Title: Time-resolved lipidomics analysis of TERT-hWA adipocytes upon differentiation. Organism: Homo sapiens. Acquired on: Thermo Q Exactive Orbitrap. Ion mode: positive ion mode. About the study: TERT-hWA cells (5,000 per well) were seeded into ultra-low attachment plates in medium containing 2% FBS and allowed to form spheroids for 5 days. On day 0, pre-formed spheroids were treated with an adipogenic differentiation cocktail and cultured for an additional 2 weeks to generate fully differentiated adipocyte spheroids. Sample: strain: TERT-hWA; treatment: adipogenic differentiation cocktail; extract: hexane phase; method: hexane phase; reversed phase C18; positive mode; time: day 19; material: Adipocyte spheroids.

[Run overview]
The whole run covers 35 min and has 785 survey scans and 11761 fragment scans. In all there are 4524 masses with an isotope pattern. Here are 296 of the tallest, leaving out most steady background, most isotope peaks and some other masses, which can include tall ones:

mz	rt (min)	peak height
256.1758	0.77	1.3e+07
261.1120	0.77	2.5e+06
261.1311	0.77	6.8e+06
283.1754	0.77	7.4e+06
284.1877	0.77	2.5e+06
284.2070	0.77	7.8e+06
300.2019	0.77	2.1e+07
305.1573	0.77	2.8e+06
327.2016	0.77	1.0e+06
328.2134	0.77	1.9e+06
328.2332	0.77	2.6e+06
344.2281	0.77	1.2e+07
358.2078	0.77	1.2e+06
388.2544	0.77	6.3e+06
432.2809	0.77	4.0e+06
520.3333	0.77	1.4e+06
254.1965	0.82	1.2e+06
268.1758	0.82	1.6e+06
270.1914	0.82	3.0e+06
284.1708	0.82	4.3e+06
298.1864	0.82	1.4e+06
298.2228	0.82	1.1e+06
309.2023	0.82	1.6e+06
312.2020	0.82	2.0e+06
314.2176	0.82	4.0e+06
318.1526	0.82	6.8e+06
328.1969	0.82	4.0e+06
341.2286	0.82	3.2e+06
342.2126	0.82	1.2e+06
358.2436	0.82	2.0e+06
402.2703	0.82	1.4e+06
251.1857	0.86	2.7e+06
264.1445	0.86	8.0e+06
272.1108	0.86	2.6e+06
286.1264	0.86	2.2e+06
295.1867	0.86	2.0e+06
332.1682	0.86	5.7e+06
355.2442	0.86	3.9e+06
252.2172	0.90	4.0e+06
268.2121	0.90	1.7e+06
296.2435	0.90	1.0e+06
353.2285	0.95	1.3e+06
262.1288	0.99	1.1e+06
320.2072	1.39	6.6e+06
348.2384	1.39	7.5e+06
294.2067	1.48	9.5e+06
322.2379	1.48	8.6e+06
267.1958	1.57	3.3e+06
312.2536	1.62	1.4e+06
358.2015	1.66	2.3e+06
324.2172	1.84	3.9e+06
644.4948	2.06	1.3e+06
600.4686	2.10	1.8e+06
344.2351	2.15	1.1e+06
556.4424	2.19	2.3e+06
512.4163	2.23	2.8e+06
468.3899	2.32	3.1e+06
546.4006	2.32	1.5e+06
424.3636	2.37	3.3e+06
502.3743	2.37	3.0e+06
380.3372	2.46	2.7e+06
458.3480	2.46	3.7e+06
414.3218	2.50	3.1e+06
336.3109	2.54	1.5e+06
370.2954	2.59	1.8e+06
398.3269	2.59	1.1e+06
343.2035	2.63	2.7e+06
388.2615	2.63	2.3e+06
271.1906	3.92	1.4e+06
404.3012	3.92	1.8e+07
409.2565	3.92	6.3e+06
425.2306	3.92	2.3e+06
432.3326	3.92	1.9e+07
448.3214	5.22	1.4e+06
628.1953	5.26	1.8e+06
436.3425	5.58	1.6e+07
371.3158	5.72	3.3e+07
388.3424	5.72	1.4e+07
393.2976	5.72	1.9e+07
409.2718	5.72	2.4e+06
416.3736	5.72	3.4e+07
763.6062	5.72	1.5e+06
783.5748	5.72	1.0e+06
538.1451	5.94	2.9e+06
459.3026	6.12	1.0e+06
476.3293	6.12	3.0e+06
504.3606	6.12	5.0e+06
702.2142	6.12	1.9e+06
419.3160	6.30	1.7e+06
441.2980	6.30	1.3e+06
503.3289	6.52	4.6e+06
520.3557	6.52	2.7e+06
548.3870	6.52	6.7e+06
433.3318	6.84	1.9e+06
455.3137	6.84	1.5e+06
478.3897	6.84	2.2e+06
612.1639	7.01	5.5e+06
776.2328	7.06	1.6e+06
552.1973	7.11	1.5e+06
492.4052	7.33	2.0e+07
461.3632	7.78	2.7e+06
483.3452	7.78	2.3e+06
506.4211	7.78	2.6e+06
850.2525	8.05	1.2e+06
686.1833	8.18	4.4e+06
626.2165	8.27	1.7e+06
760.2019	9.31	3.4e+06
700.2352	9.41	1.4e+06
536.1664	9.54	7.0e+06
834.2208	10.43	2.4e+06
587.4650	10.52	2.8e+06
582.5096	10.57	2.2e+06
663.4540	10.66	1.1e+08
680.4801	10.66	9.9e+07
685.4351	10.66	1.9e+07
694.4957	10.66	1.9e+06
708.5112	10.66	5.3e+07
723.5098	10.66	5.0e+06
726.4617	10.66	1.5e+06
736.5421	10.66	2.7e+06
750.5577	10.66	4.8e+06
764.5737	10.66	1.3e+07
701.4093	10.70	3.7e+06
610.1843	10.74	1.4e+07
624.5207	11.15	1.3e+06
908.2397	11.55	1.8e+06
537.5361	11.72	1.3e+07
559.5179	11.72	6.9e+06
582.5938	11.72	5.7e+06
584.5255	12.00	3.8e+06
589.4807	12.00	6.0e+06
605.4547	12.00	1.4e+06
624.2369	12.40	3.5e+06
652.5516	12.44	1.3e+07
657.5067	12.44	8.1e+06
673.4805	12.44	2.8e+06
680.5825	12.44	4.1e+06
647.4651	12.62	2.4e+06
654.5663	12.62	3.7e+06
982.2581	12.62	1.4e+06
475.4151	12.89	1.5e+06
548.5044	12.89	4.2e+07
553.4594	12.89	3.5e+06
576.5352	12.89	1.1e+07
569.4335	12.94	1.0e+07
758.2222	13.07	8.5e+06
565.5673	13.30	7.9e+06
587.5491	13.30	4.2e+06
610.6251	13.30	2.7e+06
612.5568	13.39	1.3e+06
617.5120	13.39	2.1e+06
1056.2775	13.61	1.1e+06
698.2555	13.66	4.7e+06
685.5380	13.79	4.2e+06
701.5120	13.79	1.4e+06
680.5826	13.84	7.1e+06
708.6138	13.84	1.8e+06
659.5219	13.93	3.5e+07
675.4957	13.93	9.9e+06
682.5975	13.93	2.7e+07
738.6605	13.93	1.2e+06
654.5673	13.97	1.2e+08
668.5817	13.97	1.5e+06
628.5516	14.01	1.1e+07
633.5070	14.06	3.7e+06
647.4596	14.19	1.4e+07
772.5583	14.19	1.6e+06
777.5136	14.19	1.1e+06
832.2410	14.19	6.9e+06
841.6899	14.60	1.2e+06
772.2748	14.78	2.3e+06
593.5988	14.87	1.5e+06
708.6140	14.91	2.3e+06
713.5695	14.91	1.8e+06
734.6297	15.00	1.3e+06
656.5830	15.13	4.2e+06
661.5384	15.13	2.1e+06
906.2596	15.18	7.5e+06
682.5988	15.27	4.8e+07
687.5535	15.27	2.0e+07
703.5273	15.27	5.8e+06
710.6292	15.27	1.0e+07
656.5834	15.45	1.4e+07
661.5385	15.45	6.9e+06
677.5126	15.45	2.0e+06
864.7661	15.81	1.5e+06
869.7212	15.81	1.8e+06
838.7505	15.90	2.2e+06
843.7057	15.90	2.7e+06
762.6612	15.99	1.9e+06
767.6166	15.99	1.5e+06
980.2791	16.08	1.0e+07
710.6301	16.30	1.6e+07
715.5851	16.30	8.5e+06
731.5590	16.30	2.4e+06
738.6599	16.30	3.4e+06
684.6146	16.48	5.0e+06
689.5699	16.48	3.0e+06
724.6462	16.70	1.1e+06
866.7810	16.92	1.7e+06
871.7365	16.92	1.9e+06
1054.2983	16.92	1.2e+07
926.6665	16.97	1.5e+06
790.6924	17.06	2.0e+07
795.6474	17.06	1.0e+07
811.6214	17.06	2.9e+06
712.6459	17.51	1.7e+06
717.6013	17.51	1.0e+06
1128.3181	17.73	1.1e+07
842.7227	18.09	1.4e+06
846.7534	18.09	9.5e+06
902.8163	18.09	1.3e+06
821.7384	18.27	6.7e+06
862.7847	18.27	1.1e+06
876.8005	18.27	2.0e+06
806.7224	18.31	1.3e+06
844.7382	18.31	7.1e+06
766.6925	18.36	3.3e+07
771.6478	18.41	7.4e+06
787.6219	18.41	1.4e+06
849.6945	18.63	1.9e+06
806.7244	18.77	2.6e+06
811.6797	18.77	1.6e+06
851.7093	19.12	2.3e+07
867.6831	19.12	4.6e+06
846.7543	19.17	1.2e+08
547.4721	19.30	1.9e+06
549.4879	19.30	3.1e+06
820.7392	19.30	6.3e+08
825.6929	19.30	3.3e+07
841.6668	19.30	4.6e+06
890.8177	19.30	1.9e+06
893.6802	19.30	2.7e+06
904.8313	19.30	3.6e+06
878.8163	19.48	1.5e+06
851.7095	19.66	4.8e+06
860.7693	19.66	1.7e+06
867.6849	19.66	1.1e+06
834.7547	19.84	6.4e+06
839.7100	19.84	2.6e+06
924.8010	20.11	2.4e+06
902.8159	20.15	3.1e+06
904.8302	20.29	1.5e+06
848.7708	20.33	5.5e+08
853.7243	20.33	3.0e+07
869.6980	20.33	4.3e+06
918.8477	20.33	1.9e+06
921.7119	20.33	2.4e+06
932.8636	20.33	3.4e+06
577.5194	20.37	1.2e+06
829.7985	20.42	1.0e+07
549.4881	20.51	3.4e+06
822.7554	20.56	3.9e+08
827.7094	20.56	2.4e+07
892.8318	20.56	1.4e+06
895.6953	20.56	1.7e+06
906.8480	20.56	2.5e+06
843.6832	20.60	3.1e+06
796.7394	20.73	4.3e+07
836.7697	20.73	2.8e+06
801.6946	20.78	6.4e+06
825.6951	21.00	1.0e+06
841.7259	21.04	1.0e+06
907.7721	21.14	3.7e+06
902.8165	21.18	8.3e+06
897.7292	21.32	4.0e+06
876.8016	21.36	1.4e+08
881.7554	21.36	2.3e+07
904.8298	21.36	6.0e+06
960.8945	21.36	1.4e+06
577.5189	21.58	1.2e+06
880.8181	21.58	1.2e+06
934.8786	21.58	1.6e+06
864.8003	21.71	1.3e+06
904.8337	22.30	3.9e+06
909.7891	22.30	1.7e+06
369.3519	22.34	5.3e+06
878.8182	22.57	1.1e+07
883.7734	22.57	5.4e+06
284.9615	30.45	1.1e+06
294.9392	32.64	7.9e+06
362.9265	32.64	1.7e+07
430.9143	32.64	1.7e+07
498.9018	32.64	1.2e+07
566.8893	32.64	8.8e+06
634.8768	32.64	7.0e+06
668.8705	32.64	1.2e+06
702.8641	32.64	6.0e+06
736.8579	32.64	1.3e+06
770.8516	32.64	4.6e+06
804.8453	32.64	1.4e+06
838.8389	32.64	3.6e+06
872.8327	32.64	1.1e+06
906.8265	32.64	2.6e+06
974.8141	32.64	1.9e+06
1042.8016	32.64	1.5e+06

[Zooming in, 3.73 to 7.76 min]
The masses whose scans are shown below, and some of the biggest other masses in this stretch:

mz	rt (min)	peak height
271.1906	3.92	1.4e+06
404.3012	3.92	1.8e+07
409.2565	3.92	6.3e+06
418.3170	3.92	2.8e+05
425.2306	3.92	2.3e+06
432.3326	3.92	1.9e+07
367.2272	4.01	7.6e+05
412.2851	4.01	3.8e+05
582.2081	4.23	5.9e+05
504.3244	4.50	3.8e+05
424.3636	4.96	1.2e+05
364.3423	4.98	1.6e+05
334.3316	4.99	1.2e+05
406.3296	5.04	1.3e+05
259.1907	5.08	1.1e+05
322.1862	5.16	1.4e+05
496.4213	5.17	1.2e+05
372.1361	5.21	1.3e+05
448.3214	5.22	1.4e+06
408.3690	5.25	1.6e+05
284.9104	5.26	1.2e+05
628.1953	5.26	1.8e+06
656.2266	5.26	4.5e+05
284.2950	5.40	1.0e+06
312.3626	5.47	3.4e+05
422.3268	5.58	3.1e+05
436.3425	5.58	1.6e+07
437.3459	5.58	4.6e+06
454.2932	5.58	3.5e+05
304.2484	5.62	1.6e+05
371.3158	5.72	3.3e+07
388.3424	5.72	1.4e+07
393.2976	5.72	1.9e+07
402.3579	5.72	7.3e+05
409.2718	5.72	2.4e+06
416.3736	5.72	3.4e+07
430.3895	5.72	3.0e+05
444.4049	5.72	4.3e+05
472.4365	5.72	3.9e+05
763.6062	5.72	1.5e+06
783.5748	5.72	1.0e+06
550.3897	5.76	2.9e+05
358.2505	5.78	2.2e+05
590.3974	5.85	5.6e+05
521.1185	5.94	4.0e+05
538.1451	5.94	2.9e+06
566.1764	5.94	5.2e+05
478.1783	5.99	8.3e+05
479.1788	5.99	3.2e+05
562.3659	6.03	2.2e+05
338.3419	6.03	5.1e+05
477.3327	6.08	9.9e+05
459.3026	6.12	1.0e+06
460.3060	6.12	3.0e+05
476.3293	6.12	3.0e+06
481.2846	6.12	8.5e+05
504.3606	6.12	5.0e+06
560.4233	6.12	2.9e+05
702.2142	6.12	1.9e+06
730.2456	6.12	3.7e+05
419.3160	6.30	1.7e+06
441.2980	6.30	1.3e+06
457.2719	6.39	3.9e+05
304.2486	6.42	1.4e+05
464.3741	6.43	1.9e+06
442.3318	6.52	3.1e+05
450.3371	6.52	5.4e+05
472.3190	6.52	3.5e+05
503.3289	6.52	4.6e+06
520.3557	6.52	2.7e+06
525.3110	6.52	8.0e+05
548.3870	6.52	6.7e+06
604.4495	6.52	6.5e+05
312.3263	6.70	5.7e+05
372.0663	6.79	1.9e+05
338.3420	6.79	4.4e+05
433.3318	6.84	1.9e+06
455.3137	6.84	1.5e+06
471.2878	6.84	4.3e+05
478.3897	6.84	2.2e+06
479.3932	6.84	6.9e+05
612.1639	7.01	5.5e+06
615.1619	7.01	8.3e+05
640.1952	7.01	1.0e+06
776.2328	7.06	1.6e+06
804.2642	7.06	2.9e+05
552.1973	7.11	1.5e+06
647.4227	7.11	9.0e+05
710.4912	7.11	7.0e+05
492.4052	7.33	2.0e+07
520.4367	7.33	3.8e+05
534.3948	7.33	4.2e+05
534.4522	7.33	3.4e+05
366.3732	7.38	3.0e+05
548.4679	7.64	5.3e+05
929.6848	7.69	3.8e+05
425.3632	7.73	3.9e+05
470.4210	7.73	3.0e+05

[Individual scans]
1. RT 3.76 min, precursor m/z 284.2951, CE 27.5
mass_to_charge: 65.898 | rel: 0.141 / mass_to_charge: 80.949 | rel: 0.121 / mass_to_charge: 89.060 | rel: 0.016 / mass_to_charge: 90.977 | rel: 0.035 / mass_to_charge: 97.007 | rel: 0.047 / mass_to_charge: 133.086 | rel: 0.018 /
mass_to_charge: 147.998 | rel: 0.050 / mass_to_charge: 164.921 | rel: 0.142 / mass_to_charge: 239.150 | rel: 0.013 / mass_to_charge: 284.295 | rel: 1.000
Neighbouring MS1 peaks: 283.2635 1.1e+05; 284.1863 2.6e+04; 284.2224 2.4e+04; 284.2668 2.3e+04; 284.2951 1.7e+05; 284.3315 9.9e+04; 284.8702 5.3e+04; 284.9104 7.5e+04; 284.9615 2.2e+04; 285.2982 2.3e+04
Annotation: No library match. No formula scored well. The spectrum may be mixed.

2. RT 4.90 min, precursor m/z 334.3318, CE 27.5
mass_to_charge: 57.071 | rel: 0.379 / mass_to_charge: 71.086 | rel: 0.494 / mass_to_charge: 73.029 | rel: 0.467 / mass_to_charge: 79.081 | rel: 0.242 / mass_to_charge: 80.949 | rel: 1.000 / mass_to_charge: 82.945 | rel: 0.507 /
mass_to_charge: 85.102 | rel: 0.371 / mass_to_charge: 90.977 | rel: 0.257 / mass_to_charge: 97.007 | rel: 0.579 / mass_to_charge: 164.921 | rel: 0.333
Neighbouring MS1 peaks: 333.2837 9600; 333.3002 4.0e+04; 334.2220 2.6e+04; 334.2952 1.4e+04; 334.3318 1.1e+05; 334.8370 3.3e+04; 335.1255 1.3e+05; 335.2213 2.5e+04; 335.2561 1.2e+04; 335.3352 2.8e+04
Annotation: The ion is C19H44NO3+. Another ion of the same compound would help confirm this. Some main peaks are unassigned, so the spectrum may be mixed.

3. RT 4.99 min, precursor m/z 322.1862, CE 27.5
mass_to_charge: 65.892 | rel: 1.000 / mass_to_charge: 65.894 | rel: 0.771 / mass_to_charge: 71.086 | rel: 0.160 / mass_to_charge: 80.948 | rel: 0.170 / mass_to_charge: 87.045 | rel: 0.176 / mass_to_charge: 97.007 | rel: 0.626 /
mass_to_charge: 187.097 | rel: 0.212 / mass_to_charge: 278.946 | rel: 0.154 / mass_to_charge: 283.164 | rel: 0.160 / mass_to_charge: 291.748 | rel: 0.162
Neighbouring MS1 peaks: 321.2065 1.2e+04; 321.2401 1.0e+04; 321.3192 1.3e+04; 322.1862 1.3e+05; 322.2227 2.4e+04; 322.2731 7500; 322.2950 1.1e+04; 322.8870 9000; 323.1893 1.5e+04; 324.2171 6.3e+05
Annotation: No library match. No formula scored well. By mass alone: 87.045 C4H7O2+, 71.086 C5H11+.

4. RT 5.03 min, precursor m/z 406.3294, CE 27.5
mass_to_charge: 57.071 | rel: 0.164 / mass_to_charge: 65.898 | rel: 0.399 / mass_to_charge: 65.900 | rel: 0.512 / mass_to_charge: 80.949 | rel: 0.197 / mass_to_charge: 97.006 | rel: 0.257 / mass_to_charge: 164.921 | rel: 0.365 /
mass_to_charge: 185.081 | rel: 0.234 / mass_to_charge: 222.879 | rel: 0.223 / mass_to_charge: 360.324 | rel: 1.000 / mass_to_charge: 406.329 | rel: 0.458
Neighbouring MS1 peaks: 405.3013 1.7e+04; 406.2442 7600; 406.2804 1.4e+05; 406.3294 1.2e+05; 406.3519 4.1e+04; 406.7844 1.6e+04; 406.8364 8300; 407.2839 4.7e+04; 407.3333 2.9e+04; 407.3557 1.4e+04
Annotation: The ion is C23H45NNaO3+. Another ion of the same compound would help confirm this. The spectrum may be mixed.

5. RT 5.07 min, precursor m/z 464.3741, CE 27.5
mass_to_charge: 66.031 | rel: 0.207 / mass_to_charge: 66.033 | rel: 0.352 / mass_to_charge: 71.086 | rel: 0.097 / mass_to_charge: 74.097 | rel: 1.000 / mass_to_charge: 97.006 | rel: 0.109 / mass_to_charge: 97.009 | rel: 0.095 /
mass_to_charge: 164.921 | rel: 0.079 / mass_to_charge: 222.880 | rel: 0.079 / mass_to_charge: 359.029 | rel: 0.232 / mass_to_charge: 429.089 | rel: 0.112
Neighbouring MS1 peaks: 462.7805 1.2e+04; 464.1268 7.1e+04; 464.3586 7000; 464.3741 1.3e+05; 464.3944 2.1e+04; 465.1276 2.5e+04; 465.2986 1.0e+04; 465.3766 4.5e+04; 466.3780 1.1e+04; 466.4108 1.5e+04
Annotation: The ion is C28H50NO4+.

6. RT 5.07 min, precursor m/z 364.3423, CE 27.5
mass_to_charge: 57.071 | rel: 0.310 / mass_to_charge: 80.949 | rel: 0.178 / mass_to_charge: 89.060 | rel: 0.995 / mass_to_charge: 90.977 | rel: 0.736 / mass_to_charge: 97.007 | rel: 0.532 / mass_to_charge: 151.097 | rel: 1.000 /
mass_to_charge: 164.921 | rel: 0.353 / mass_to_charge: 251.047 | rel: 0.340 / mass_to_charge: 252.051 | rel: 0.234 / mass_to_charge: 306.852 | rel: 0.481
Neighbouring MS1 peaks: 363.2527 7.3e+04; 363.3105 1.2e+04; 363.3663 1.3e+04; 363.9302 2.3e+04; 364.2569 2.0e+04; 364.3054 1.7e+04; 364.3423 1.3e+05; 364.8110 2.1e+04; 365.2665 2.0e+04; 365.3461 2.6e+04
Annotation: Tentatively 2-[2-(2-tetradecoxyethoxy)ethoxy]ethanol, CCCCCCCCCCCCCCOCCOCCOCCO or a related isomer (C20H42O4, [M+NH4]+). Some main peaks are unassigned, so the spectrum may be mixed.

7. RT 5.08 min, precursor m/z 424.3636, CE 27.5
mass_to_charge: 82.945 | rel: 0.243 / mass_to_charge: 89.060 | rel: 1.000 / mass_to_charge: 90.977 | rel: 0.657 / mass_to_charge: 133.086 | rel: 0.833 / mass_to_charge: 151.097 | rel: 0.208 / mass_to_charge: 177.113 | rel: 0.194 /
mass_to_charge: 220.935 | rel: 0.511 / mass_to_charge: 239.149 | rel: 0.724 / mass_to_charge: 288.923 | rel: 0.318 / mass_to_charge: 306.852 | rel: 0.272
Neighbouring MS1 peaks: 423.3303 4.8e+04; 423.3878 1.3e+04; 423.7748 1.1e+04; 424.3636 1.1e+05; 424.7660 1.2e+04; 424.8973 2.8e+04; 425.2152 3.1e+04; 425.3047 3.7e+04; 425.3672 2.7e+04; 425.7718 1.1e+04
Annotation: Tentatively Laureth-5, CCCCCCCCCCCCOCCOCCOCCOCCOCCO or a related isomer (C22H46O6, [M+NH4]+). Likely class: Organooxygen compounds.
Peaks:
- 151.097 = C6H15O4+
- 239.149 = C10H23O6+

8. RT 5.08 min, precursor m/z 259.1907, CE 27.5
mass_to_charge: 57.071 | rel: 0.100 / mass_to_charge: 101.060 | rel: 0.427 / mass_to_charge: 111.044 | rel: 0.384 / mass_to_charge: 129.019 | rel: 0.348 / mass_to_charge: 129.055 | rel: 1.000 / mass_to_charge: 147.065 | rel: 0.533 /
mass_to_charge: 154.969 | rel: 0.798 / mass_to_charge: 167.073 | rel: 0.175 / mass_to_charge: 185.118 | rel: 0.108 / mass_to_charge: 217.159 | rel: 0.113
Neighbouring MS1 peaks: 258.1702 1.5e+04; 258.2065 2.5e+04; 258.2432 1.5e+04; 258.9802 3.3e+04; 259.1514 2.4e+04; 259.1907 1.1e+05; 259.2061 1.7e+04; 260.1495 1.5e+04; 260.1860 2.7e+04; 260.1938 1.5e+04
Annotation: C14H27O4+; most likely C14H26O4 as [M+H]+. No structure assigned. The spectrum may be mixed.
Peaks:
- 57.071 = C4H9+
- 101.060 = C5H9O2+
- 111.044 = C6H7O2+
- 129.055 = C6H9O3+
- 147.065 = C6H11O4+
- 185.118 = C10H17O3+

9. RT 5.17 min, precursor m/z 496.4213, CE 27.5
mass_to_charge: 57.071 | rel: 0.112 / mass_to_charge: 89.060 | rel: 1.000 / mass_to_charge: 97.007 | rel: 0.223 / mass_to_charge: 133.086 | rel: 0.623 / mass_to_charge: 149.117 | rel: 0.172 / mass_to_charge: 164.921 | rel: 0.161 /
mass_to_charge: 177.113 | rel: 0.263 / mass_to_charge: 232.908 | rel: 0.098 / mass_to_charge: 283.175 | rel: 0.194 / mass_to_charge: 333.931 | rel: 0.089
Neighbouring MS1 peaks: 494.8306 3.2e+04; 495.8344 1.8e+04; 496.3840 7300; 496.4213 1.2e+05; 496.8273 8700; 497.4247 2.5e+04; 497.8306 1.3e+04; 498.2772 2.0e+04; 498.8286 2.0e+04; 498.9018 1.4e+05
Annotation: C26H58NO7+; most likely C26H54O7 as [M+NH4]+. No structure assigned. This scan alone may not settle the call.
Ranked candidates for C26H54O7 [M+NH4]+:
- 3,6,9,12,15,18-Hexaoxadotriacontan-1-ol, CCCCCCCCCCCCCCOCCOCCOCCOCCOCCOCCO (0.28)
- CCCCCCCCCCCCC(C)OCCOCCOCCOCCOCCOCCO (in silico) (0.05)
- none of these (0.67)
Peaks:
- 57.071 = C4H9+
- 149.117 = C7H17O3+
- 283.175 = C12H27O7+

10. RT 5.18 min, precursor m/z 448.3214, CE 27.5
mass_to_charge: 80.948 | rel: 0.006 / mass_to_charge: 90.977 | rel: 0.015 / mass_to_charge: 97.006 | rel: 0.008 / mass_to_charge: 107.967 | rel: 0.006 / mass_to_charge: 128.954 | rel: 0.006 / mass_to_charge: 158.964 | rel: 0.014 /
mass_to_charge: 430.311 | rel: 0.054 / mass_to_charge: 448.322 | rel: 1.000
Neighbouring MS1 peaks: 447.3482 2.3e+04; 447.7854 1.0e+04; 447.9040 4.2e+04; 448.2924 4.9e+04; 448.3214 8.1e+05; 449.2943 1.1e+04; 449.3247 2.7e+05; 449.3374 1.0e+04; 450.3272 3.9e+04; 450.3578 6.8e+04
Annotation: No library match. Formula candidates: C30H42NO2+ 0.71. The first would be C30H41NO2 as [M+H]+. Precursor loses H2O to 430.311.

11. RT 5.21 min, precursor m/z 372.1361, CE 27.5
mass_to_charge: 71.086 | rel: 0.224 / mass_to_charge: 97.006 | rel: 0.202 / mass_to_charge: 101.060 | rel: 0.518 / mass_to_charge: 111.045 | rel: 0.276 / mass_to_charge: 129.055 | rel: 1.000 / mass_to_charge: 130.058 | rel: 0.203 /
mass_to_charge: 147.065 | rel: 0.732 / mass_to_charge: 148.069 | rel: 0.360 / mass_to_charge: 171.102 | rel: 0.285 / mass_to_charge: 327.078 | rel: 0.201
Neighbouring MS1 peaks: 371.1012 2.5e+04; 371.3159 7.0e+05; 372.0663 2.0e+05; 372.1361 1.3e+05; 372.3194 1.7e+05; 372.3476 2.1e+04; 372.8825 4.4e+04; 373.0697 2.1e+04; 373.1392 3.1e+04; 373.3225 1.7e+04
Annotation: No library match. No formula scored well. By mass alone: 171.102 C9H15O3+, 129.055 C6H9O3+, 111.045 C6H7O2+, 101.060 C5H9O2+, 71.086 C5H11+. The spectrum may be mixed.

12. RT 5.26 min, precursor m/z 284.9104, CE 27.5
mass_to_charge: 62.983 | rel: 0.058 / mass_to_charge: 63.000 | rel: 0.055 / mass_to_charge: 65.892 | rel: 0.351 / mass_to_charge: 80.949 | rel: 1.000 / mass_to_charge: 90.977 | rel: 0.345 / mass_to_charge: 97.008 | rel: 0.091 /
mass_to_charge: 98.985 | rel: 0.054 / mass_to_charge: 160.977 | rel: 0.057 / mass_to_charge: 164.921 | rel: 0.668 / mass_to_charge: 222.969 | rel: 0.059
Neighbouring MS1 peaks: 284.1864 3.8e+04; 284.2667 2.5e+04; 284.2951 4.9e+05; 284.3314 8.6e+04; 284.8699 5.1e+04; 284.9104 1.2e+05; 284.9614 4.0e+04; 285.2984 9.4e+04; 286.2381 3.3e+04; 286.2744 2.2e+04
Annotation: Likely inorganic or metal-containing ion. The spectrum may be mixed.

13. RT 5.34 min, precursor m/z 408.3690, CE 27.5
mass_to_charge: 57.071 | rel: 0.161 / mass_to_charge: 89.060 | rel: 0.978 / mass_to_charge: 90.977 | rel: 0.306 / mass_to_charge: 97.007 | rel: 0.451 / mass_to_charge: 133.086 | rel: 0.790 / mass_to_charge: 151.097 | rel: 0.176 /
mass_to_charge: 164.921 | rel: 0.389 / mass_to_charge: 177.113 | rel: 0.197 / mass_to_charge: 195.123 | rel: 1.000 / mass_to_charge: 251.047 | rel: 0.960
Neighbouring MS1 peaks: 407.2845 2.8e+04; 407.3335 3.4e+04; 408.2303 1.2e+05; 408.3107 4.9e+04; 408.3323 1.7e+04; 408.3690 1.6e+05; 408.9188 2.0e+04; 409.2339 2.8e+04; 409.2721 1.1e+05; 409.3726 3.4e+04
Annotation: Tentative composition C22H50NO5+. The spectrum may be mixed.
Ranked candidates for C22H46O5 [M+NH4]+:
- 2-[2-[2-(2-tetradecoxyethoxy)ethoxy]ethoxy]ethanol, CCCCCCCCCCCCCCOCCOCCOCCOCCO (0.39)
- CCCCCCCCCCCCC(C)OCCOCCOCCOCCO (in silico) (0.03)
- none of these (0.58)
Peaks:
- 57.071 = C4H9+
- 151.097 = C6H15O4+
- 195.123 = C8H19O5+

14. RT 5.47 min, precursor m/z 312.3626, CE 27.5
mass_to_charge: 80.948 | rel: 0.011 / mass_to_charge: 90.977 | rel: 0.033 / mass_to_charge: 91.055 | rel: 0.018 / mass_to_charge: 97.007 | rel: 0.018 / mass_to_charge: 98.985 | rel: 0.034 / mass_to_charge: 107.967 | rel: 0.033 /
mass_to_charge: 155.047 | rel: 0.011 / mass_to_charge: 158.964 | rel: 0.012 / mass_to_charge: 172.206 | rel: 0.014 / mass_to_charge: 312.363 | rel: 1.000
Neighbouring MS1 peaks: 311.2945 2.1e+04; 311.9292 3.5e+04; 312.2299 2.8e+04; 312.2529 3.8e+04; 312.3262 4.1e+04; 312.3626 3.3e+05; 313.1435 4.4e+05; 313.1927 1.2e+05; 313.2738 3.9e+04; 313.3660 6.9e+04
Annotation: Tentative composition C21H46N+. This spectrum alone may not be enough to confirm it.

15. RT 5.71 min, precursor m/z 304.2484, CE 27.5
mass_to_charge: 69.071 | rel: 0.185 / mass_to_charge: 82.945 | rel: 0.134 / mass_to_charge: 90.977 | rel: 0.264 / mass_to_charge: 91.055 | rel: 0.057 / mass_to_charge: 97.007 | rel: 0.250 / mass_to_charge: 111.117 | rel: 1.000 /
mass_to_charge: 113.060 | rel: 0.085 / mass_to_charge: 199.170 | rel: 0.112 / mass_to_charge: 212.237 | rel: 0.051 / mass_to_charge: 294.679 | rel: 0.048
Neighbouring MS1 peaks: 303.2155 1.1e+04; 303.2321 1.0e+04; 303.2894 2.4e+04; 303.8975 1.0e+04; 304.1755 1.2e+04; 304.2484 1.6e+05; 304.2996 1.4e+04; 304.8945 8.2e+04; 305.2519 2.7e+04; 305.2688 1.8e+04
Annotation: Tentatively 2,2,4-Trimethyl-1,3-pentadienol diisobutyrate, CC(C)C(=O)OCC(C)(C)C(OC(=O)C(C)C)C(C)C (C16H30O4, [M+NH4]+).
Ranked candidates for C16H30O4 [M+NH4]+:
- 2,2,4-Trimethyl-1,3-pentadienol diisobutyrate, CC(C)C(=O)OCC(C)(C)C(OC(=O)C(C)C)C(C)C (0.62)
- none of these (0.38)
Peaks:
- 69.071 = C5H9+
- 91.055 = C7H7+
- 111.117 = C8H15+
- 113.060 = C6H9O2+
- 199.170 = C12H23O2+
- 212.237 = C14H30N+

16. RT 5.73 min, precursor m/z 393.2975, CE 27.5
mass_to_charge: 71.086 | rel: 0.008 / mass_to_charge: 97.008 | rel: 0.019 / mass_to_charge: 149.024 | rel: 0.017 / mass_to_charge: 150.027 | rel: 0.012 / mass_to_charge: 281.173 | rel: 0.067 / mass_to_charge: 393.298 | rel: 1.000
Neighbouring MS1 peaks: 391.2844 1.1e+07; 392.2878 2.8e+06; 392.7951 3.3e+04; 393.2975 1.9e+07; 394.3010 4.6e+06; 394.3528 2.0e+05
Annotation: Tentatively Di(2-ethylhexyl) adipate, CCCCC(CC)COC(=O)CCCCC(=O)OCC(CC)CCCC (C22H42O4, [M+Na]+). Likely class: Fatty Acyls.
Ranked candidates for C22H42O4 [M+Na]+:
- Di(2-ethylhexyl) adipate, CCCCC(CC)COC(=O)CCCCC(=O)OCC(CC)CCCC (0.60)
- Dioctyl adipate, CCCCCCCCOC(=O)CCCCC(=O)OCCCCCCCC (0.05)
- none of these (0.35)
Peaks:
- 71.086 = C5H11+
- 281.173 = C14H26NaO4+
- 393.298 = precursor

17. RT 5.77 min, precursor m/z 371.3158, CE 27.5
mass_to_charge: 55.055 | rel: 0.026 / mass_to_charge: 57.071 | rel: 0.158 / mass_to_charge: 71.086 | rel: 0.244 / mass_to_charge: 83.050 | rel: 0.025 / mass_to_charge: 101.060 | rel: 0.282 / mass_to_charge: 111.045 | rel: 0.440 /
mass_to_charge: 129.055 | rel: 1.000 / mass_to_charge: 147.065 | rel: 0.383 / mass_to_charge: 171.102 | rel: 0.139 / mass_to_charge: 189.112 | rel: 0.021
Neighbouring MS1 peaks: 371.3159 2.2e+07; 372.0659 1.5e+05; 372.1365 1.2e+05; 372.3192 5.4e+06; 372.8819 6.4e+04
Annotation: Comes out with scan 16, and the two masses fit one molecule, C22H42O4, as [M+Na]+ there and [M+H]+ here. Putatively Di(2-ethylhexyl) adipate (C22H42O4, [M+H]+): CCCCC(CC)COC(=O)CCCCC(=O)OCC(CC)CCCC.
Peaks:
- 55.055 = C4H7+
- 57.071 = C4H9+ from *CCCC
- 71.086 = C5H11+
- 83.050 = C5H7O+
- 101.060 = C5H9O2+
- 111.045 = C6H7O2+
- 129.055 = C6H9O3+
- 147.065 = C6H11O4+

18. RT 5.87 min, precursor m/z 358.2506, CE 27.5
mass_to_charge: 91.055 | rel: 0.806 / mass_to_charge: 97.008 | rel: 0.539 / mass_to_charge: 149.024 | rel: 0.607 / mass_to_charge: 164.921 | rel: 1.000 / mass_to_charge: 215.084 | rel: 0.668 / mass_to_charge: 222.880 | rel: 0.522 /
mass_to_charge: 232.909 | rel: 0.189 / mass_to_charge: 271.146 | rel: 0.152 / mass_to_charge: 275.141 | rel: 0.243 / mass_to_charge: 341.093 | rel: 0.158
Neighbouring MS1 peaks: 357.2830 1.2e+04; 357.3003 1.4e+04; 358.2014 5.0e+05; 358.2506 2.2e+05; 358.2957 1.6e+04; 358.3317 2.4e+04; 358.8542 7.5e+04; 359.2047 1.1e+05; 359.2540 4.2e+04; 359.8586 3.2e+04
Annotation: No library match. No formula scored well. By mass alone: 91.055 C7H7+. Possible markers: 91.055 (benzyl or tropylium). The spectrum may be mixed.

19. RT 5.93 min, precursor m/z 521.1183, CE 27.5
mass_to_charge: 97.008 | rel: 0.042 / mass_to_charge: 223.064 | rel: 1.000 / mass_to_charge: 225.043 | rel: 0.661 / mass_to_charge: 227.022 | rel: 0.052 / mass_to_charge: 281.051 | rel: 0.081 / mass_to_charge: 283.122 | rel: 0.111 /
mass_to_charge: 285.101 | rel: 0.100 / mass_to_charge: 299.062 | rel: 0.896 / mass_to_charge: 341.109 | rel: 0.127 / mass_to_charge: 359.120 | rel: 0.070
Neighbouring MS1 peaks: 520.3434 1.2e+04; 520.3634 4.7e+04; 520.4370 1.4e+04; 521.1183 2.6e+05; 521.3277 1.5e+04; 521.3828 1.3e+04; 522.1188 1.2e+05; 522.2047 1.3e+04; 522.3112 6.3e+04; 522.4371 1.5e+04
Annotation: Likely siloxane background ion.

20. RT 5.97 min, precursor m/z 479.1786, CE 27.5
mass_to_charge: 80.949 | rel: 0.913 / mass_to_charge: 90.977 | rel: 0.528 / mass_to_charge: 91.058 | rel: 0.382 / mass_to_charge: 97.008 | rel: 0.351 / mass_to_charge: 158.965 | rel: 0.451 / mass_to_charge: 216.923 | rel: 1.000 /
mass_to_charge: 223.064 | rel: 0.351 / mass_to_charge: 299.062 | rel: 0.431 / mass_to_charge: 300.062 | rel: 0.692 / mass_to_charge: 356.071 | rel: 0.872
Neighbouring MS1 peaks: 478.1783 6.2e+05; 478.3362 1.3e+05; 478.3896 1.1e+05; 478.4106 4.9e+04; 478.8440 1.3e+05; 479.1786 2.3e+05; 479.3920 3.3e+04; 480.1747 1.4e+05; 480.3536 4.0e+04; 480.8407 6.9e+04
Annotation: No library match. No formula scored well.

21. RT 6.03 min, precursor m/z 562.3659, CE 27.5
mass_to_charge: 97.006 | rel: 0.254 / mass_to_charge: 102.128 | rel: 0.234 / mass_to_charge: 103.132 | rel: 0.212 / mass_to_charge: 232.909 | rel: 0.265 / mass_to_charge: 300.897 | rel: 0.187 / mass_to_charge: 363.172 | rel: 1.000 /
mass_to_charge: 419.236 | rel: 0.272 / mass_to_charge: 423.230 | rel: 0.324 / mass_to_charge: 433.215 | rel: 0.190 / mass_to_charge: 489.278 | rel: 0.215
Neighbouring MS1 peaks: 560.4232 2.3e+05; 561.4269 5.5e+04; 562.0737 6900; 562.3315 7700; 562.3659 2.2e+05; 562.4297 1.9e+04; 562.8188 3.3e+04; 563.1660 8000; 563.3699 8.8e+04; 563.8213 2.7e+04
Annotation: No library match. Formula candidates: C34H48N3O4+ 0.17. By mass alone: 102.128 C6H16N+.

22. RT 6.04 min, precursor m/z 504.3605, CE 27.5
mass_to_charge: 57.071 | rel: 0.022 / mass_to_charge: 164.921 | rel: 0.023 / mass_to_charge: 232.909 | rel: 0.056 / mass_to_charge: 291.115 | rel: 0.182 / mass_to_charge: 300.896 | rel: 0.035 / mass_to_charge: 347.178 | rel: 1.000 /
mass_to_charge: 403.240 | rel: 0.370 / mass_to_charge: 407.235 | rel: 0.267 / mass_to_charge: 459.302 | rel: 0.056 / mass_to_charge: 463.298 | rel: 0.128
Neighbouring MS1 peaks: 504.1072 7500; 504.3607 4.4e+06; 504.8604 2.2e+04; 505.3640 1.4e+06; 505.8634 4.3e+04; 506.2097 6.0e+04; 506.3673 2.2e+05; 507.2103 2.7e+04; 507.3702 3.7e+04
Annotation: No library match. Formula candidates: C30H51NO3P+ 0.26.

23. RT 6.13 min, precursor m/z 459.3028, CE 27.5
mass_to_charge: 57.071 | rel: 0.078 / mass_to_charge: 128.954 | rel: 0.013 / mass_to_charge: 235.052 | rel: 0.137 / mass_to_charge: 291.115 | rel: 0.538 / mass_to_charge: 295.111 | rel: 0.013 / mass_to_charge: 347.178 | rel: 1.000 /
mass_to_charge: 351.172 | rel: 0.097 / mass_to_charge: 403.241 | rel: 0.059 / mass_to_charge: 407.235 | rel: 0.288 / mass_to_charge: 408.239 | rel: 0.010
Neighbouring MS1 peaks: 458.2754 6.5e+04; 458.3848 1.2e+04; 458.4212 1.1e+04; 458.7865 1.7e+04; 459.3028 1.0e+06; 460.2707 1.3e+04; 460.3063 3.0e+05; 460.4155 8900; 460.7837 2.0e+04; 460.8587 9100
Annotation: Tentatively bis(2,4-ditert-butylphenyl) hydrogen phosphite, CC(C)(C)c1ccc(OP(O)Oc2ccc(C(C)(C)C)cc2C(C)(C)C)c(C(C)(C)C)c1 (C28H43O3P, [M+H]+).
Ranked candidates for C28H43O3P [M+H]+:
- bis(2,4-ditert-butylphenyl) hydrogen phosphite, CC(C)(C)c1ccc(OP(O)Oc2ccc(C(C)(C)C)cc2C(C)(C)C)c(C(C)(C)C)c1 (0.60)
- none of these (0.40)
Peaks:
- 57.071 = C4H9+
- 235.052 = C12H12O3P+
- 291.115 = C16H20O3P+
- 347.178 = C20H28O3P+
- 403.241 = C24H36O3P+

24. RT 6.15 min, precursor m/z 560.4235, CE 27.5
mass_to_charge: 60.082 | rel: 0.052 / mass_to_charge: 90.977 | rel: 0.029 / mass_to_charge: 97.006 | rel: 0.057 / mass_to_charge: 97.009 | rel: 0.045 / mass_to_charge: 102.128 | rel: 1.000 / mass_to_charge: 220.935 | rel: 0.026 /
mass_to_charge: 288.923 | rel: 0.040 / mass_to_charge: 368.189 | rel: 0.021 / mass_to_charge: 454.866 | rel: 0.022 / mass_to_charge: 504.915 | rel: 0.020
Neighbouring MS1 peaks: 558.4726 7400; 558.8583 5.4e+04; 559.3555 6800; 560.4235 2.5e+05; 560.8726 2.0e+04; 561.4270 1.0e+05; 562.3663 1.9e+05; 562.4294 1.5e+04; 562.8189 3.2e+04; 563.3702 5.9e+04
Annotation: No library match. No formula scored well. By mass alone: 102.128 C6H16N+, 60.082 C3H10N+.

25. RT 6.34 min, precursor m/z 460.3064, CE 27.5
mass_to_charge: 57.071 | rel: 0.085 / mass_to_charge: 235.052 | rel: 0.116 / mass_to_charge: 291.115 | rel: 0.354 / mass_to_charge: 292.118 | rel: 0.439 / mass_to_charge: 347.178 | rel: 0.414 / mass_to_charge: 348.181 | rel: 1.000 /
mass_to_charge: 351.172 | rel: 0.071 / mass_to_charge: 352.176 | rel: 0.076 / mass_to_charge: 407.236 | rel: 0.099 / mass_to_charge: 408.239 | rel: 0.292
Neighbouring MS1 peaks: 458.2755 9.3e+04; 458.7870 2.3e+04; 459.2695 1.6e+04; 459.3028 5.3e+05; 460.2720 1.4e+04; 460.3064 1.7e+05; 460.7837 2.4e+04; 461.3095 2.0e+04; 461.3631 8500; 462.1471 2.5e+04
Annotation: Tentative composition C28H44O3P+. What was isolated is the M+1 isotope of that ion.

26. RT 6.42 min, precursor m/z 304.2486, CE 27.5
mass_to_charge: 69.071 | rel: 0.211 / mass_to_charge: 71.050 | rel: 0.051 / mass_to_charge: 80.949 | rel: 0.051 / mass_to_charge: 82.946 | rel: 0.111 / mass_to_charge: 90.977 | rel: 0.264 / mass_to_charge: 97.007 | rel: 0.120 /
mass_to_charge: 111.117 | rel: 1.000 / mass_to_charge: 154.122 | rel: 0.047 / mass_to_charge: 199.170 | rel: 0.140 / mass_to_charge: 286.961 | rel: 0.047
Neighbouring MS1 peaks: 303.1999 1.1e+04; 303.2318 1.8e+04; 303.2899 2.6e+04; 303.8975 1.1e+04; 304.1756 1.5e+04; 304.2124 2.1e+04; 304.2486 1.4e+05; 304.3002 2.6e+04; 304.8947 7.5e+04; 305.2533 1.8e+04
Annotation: [M+NH4]+ of C16H30O4, probably 2,2,4-Trimethyl-1,3-pentadienol diisobutyrate, CC(C)C(=O)OCC(C)(C)C(OC(=O)C(C)C)C(C)C. Likely class: Carboxylic acids and derivatives. This scan alone may not settle the call.
Ranked candidates for C16H30O4 [M+NH4]+:
- 2,2,4-Trimethyl-1,3-pentadienol diisobutyrate, CC(C)C(=O)OCC(C)(C)C(OC(=O)C(C)C)C(C)C (0.83)
- none of these (0.17)
Peaks:
- 69.071 = C5H9+
- 71.050 = C4H7O+ from *C(=O)C(C)C
- 111.117 = C8H15+
- 154.122 = C9H16NO+
- 199.170 = C12H23O2+

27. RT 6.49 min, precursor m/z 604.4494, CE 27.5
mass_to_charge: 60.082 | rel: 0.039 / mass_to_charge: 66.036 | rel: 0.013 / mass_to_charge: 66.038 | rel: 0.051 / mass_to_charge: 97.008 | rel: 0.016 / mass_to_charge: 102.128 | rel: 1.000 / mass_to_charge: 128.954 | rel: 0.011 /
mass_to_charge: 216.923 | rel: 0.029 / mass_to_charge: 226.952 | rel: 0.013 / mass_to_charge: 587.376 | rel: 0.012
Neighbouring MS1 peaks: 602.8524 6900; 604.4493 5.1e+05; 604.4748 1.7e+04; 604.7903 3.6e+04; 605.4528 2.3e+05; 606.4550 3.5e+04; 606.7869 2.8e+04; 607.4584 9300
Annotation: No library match. Formula candidates: C36H63NO4P+ 0.20. By mass alone: 102.128 C6H16N+.

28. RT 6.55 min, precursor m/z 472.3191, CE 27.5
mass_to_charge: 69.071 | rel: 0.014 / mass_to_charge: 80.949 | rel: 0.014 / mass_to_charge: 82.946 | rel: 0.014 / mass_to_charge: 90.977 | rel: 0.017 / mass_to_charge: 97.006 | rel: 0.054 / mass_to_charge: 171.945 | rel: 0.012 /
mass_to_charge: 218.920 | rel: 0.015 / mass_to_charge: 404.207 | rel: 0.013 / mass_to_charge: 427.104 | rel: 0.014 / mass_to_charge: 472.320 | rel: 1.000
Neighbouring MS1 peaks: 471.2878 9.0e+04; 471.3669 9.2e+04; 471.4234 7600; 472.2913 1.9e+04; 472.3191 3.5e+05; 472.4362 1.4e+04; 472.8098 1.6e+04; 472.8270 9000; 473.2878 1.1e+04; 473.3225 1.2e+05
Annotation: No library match. No formula scored well. By mass alone: 69.071 C5H9+.

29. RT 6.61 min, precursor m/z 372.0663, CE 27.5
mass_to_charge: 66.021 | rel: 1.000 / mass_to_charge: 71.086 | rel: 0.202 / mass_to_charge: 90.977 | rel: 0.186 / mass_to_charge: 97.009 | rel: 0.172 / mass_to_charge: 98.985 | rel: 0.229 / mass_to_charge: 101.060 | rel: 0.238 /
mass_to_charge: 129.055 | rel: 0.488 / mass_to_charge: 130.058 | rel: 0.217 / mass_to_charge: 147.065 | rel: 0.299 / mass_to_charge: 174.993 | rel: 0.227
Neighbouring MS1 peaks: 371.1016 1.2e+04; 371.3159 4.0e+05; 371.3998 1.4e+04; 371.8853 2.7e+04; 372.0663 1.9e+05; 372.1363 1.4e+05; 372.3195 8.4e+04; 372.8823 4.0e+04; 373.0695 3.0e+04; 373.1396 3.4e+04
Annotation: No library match. No formula scored well. By mass alone: 129.055 C6H9O3+, 101.060 C5H9O2+, 71.086 C5H11+. The spectrum may be mixed.

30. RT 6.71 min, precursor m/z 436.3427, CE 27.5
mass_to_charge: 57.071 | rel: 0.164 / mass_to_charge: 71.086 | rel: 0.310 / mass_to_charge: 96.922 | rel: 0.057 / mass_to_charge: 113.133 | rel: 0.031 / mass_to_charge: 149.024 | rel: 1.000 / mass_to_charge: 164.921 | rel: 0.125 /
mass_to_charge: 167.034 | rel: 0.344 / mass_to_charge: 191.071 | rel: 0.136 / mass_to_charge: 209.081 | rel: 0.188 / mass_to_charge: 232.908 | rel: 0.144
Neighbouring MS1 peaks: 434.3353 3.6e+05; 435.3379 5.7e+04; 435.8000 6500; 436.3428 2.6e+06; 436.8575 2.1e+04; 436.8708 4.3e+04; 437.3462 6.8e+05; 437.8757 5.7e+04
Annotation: Tentatively Diisononyl phthalate, CC(C)CCCCCCOC(=O)c1ccccc1C(=O)OCCCCCCC(C)C or a related isomer (C26H42O4, [M+NH4]+).
Ranked candidates for C26H42O4 [M+NH4]+:
- Diisononyl phthalate, CC(C)CCCCCCOC(=O)c1ccccc1C(=O)OCCCCCCC(C)C (0.27)
- 3-O-pentadecyl 1-O-propyl benzene-1,3-dicarboxylate, CCCCCCCCCCCCCCCOC(=O)c1cccc(C(=O)OCCC)c1 (0.03)
- Dinonyl phthalate, CCCCCCCCCOC(=O)c1ccccc1C(=O)OCCCCCCCCC (0.03)
- Octyl decyl phthalate, CCCCCCCCCCOC(=O)c1ccccc1C(=O)OCCCCCCCC (0.03)
- none of these (0.64)
Peaks:
- 57.071 = C4H9+
- 71.086 = C5H11+
- 149.024 = C8H5O3+
- 167.034 = C8H7O4+
- 191.071 = C11H11O3+
- 209.081 = C11H13O4+

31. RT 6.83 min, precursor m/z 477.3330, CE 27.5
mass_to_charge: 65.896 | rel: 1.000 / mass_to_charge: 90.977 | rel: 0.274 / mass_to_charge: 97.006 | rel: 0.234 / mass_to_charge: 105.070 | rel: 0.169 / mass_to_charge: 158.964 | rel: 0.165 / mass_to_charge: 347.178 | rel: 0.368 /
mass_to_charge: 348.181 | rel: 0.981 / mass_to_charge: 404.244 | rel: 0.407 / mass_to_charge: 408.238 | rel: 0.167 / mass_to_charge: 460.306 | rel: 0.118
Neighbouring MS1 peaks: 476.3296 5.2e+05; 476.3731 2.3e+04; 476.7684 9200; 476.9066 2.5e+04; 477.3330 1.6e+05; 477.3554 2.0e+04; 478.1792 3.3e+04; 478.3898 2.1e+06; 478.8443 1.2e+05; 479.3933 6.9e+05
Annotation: Tentative composition C28H47NO3P+. What was isolated is the M+1 isotope of that ion.

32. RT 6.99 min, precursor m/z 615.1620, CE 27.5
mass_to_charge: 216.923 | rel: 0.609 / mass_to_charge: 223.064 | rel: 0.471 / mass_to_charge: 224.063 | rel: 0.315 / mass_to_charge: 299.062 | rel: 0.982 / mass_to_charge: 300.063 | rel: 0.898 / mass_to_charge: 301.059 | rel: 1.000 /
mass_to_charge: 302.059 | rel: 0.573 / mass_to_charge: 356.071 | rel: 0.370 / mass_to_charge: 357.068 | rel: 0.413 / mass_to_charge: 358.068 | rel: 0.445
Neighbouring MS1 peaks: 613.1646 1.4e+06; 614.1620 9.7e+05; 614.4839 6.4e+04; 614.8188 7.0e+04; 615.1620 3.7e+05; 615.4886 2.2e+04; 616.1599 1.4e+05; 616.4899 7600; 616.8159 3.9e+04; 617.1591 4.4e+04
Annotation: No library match. No formula scored well.

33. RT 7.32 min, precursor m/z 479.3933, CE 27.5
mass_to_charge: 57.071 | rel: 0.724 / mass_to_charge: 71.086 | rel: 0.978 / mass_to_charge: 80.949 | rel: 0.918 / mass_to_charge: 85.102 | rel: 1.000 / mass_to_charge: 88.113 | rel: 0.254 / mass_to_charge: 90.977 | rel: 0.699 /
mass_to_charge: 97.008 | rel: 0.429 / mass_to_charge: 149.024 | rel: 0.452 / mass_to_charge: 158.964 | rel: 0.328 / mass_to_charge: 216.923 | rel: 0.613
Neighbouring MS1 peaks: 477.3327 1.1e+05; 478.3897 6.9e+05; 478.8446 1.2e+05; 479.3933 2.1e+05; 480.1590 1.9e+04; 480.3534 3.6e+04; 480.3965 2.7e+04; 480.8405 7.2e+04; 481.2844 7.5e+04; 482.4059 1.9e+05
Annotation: Tentative composition C29H52NO4+. What was isolated is the M+1 isotope of that ion.

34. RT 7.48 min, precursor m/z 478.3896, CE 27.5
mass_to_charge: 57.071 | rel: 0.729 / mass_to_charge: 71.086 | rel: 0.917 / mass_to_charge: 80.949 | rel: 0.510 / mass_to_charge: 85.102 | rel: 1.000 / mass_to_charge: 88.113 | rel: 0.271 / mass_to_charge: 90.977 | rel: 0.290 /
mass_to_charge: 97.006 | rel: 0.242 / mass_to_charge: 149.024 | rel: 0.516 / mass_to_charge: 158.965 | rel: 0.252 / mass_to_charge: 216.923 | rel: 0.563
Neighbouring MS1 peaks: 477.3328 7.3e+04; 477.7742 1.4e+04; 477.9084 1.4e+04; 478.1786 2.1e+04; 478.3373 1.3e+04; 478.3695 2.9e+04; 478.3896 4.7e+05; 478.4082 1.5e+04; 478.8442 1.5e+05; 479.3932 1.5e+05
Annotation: Tentative composition C29H52NO4+.
Peaks:
- 57.071 = C4H9+
- 71.086 = C5H11+
- 85.102 = C6H13+
- 149.024 = C8H5O3+

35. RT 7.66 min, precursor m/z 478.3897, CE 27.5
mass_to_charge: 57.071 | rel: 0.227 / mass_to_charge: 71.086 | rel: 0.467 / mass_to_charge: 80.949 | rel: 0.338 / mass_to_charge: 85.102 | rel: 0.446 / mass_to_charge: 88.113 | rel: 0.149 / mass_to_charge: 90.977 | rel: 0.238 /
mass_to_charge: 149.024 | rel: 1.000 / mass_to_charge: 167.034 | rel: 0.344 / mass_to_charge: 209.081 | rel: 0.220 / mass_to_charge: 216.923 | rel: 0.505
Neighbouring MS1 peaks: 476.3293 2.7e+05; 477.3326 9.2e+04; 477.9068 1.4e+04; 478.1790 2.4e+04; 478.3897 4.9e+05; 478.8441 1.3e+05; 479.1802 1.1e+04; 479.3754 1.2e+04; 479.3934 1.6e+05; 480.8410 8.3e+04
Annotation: Tentative composition C29H52NO4+.
Ranked candidates for C29H48O4 [M+NH4]+:
- 1-O-decyl 2-O-undecyl benzene-1,2-dicarboxylate, CCCCCCCCCCCOC(=O)c1ccccc1C(=O)OCCCCCCCCCC (0.12)
- 2-O-octadecyl 1-O-propyl benzene-1,2-dicarboxylate, CCCCCCCCCCCCCCCCCCOC(=O)c1ccccc1C(=O)OCCC (0.03)
- none of these (0.85)
Peaks:
- 57.071 = C4H9+
- 71.086 = C5H11+
- 85.102 = C6H13+
- 149.024 = C8H5O3+
- 167.034 = C8H7O4+
- 209.081 = C11H13O4+

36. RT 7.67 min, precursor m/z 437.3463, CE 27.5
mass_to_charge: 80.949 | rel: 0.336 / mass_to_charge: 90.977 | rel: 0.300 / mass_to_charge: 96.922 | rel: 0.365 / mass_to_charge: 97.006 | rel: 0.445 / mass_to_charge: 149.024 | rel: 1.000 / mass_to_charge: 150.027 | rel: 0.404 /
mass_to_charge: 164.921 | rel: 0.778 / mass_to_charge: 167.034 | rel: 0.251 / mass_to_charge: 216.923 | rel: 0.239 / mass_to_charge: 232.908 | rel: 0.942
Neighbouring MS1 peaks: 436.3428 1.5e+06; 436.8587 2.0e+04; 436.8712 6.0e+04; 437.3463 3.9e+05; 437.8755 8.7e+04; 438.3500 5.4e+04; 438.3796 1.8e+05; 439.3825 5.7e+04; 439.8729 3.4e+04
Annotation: The ion is C26H46NO4+. What was isolated is the M+1 isotope of that ion.

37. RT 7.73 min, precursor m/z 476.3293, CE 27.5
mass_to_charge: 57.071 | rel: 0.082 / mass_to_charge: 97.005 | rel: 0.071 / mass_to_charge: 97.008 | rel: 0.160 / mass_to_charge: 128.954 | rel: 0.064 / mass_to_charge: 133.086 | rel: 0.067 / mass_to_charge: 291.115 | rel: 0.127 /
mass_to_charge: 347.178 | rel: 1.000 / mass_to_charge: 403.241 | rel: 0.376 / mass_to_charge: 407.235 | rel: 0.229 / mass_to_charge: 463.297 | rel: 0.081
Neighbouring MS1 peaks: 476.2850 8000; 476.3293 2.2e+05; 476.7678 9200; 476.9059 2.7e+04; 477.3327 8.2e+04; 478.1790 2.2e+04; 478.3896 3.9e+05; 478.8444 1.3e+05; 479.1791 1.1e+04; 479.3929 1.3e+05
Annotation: This mass peaks at the same time as that of scan 23, and the two masses fit one molecule, C28H43O3P, as [M+H]+ there and [M+NH4]+ here. Tentatively bis(2,4-ditert-butylphenyl) hydrogen phosphite, CC(C)(C)c1ccc(OP(O)Oc2ccc(C(C)(C)C)cc2C(C)(C)C)c(C(C)(C)C)c1 (C28H43O3P, [M+NH4]+).
Ranked candidates for C28H43O3P [M+NH4]+:
- bis(2,4-ditert-butylphenyl) hydrogen phosphite, CC(C)(C)c1ccc(OP(O)Oc2ccc(C(C)(C)C)cc2C(C)(C)C)c(C(C)(C)C)c1 (0.54)
- none of these (0.46)
Peaks:
- 57.071 = C4H9+
- 97.005 = CH6O3P+
- 291.115 = C16H20O3P+
- 347.178 = C20H28O3P+
- 403.241 = C24H36O3P+

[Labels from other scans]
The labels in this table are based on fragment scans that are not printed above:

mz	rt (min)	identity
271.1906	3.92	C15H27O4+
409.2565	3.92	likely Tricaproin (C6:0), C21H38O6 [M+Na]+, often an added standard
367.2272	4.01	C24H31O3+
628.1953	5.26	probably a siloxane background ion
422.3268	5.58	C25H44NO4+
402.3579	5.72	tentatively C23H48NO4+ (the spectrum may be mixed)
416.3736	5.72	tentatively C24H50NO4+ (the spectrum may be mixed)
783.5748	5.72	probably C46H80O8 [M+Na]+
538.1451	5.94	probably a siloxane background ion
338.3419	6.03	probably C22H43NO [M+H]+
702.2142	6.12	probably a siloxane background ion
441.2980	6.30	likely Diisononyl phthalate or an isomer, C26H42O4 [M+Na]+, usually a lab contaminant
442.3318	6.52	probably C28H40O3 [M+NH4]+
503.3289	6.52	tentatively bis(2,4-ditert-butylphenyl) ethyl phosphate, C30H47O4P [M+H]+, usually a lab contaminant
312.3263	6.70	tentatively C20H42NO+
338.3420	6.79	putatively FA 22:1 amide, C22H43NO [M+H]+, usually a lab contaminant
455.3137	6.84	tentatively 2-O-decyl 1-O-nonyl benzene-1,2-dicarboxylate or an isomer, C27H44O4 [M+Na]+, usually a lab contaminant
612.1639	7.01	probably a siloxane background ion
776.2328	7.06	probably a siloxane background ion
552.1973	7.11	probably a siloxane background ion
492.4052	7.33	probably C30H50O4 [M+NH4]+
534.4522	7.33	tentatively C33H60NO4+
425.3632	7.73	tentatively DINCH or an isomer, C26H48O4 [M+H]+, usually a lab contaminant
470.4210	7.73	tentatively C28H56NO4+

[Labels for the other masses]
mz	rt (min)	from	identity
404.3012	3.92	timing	probably [M+NH4]+ of the molecule that gives 409.2565 (likely Tricaproin (C6:0)), often an added standard
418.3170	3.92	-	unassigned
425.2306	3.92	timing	probably [M+K]+ of the molecule that gives 409.2565 (likely Tricaproin (C6:0)), often an added standard
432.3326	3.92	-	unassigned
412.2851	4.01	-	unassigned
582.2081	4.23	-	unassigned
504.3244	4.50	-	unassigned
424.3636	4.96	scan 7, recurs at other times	tentatively Laureth-5 or an isomer, C22H46O6 [M+NH4]+, usually a lab contaminant (perhaps background, or a peak's tail)
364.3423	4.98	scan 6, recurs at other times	tentatively 2-[2-(2-tetradecoxyethoxy)ethoxy]ethanol or an isomer, C20H42O4 [M+NH4]+ (the spectrum may be mixed), usually a lab contaminant (perhaps background, or a peak's tail)
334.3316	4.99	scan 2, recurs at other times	probably C19H44NO3+ (the spectrum may be mixed) (perhaps background, or a peak's tail)
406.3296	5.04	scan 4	probably C23H45NNaO3+ (the spectrum may be mixed)
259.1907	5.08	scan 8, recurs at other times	probably C14H26O4 [M+H]+ (the spectrum may be mixed) (perhaps background, or a peak's tail)
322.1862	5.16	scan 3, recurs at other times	unassigned (perhaps background, or a peak's tail)
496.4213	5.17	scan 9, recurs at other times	probably C26H54O7 [M+NH4]+ (perhaps background, or a peak's tail)
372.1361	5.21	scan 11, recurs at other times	unassigned (perhaps background, or a peak's tail)
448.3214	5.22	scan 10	unassigned
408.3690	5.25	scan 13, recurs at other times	tentatively C22H50NO5+ (the spectrum may be mixed) (perhaps background, or a peak's tail)
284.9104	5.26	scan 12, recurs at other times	probably an inorganic or metal-containing ion (perhaps background, or a peak's tail)
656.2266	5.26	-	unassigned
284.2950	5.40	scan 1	unassigned
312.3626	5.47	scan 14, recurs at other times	tentatively C21H46N+ (perhaps background, or a peak's tail)
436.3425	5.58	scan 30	tentatively Diisononyl phthalate or an isomer, C26H42O4 [M+NH4]+, usually a lab contaminant
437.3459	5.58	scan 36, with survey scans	probably an isotope peak of 436.3425
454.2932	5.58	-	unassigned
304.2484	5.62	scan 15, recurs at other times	tentatively 2,2,4-Trimethyl-1,3-pentadienol diisobutyrate, C16H30O4 [M+NH4]+, usually a lab contaminant (perhaps background, or a peak's tail)
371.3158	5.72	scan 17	putatively Di(2-ethylhexyl) adipate, C22H42O4 [M+H]+, usually a lab contaminant
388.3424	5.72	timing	probably [M+NH4]+ of the molecule that gives 371.3158 (putatively Di(2-ethylhexyl) adipate), usually a lab contaminant
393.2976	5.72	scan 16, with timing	probably [M+Na]+ of the molecule that gives 371.3158 (putatively Di(2-ethylhexyl) adipate), usually a lab contaminant
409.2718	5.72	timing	probably [M+K]+ of the molecule that gives 371.3158 (putatively Di(2-ethylhexyl) adipate), usually a lab contaminant
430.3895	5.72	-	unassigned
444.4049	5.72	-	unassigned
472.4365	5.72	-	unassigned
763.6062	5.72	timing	probably [2M+Na]+ of the molecule that gives 371.3158 (putatively Di(2-ethylhexyl) adipate), usually a lab contaminant
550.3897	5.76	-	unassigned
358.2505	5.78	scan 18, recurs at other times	unassigned (perhaps background, or a peak's tail)
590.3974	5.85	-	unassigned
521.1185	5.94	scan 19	probably a siloxane background ion
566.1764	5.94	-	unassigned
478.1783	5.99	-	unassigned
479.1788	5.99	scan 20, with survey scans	probably an isotope peak of 478.1783
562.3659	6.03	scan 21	unassigned
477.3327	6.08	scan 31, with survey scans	probably an isotope peak of 476.3293
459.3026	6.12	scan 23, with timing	probably [M+H]+ of the molecule that gives 476.3293 (C28H43O3P), usually a lab contaminant
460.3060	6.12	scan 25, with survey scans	probably an isotope peak of 459.3026
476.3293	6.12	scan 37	tentatively bis(2,4-ditert-butylphenyl) hydrogen phosphite, C28H43O3P [M+NH4]+, usually a lab contaminant
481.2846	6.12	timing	probably [M+Na]+ of the molecule that gives 476.3293 (C28H43O3P), usually a lab contaminant
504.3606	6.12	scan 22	unassigned
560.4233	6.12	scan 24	unassigned
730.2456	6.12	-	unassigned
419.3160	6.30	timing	probably [M+H]+ of the molecule that gives 441.2980 (likely Diisononyl phthalate or an isomer), usually a lab contaminant
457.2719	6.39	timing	probably [M+K]+ of the molecule that gives 441.2980 (likely Diisononyl phthalate or an isomer), usually a lab contaminant
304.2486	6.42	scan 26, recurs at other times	likely 2,2,4-Trimethyl-1,3-pentadienol diisobutyrate, C16H30O4 [M+NH4]+, usually a lab contaminant (perhaps background, or a peak's tail)
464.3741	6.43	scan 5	probably C28H50NO4+
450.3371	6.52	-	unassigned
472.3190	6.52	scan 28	unassigned
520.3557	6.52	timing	probably [M+NH4]+ of the molecule that gives 503.3289 (tentatively bis(2,4-ditert-butylphenyl) ethyl phosphate), usually a lab contaminant
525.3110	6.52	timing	probably [M+Na]+ of the molecule that gives 503.3289 (tentatively bis(2,4-ditert-butylphenyl) ethyl phosphate), usually a lab contaminant
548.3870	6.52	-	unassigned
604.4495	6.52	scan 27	unassigned
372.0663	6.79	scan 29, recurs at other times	unassigned (perhaps background, or a peak's tail)
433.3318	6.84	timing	probably [M+H]+ of the molecule that gives 455.3137 (C27H44O4), usually a lab contaminant
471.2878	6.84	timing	probably [M+K]+ of the molecule that gives 455.3137 (C27H44O4), usually a lab contaminant
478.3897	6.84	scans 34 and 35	tentatively C29H52NO4+
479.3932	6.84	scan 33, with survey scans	probably an isotope peak of 478.3897
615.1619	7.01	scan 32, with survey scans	probably an isotope peak of 612.1639
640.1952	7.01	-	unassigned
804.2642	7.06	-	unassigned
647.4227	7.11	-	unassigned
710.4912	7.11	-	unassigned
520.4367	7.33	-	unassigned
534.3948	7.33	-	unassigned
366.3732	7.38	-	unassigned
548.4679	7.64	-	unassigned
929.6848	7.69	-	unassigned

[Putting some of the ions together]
- At 3.92 min, 3 masses probably come from one molecule, likely Tricaproin (C6:0) (C21H38O6), often an added standard: 409.2565 [M+Na]+, 404.3012 [M+NH4]+ and 425.2306 [M+K]+.
- At 5.72 min, 5 masses probably come from one molecule, putatively Di(2-ethylhexyl) adipate (C22H42O4), usually a lab contaminant: 371.3158 [M+H]+, 393.2976 [M+Na]+, 388.3424 [M+NH4]+, 409.2718 [M+K]+ and 763.6062 [2M+Na]+.
- At 6.12 min, 3 masses probably come from one molecule, tentatively bis(2,4-ditert-butylphenyl) hydrogen phosphite (C28H43O3P), usually a lab contaminant: 476.3293 [M+NH4]+, 459.3026 [M+H]+ and 481.2846 [M+Na]+.
- At 6.30 min, 3 masses probably come from one molecule, likely Diisononyl phthalate or an isomer (C26H42O4), usually a lab contaminant: 441.2980 [M+Na]+, 419.3160 [M+H]+ and 457.2719 [M+K]+.
- At 6.52 min, 3 masses probably come from one molecule, tentatively bis(2,4-ditert-butylphenyl) ethyl phosphate (C30H47O4P), usually a lab contaminant: 503.3289 [M+H]+, 525.3110 [M+Na]+ and 520.3557 [M+NH4]+.
- At 6.84 min, 3 masses probably come from one molecule, tentatively 2-O-decyl 1-O-nonyl benzene-1,2-dicarboxylate or an isomer (C27H44O4), usually a lab contaminant: 455.3137 [M+Na]+, 433.3318 [M+H]+ and 471.2878 [M+K]+.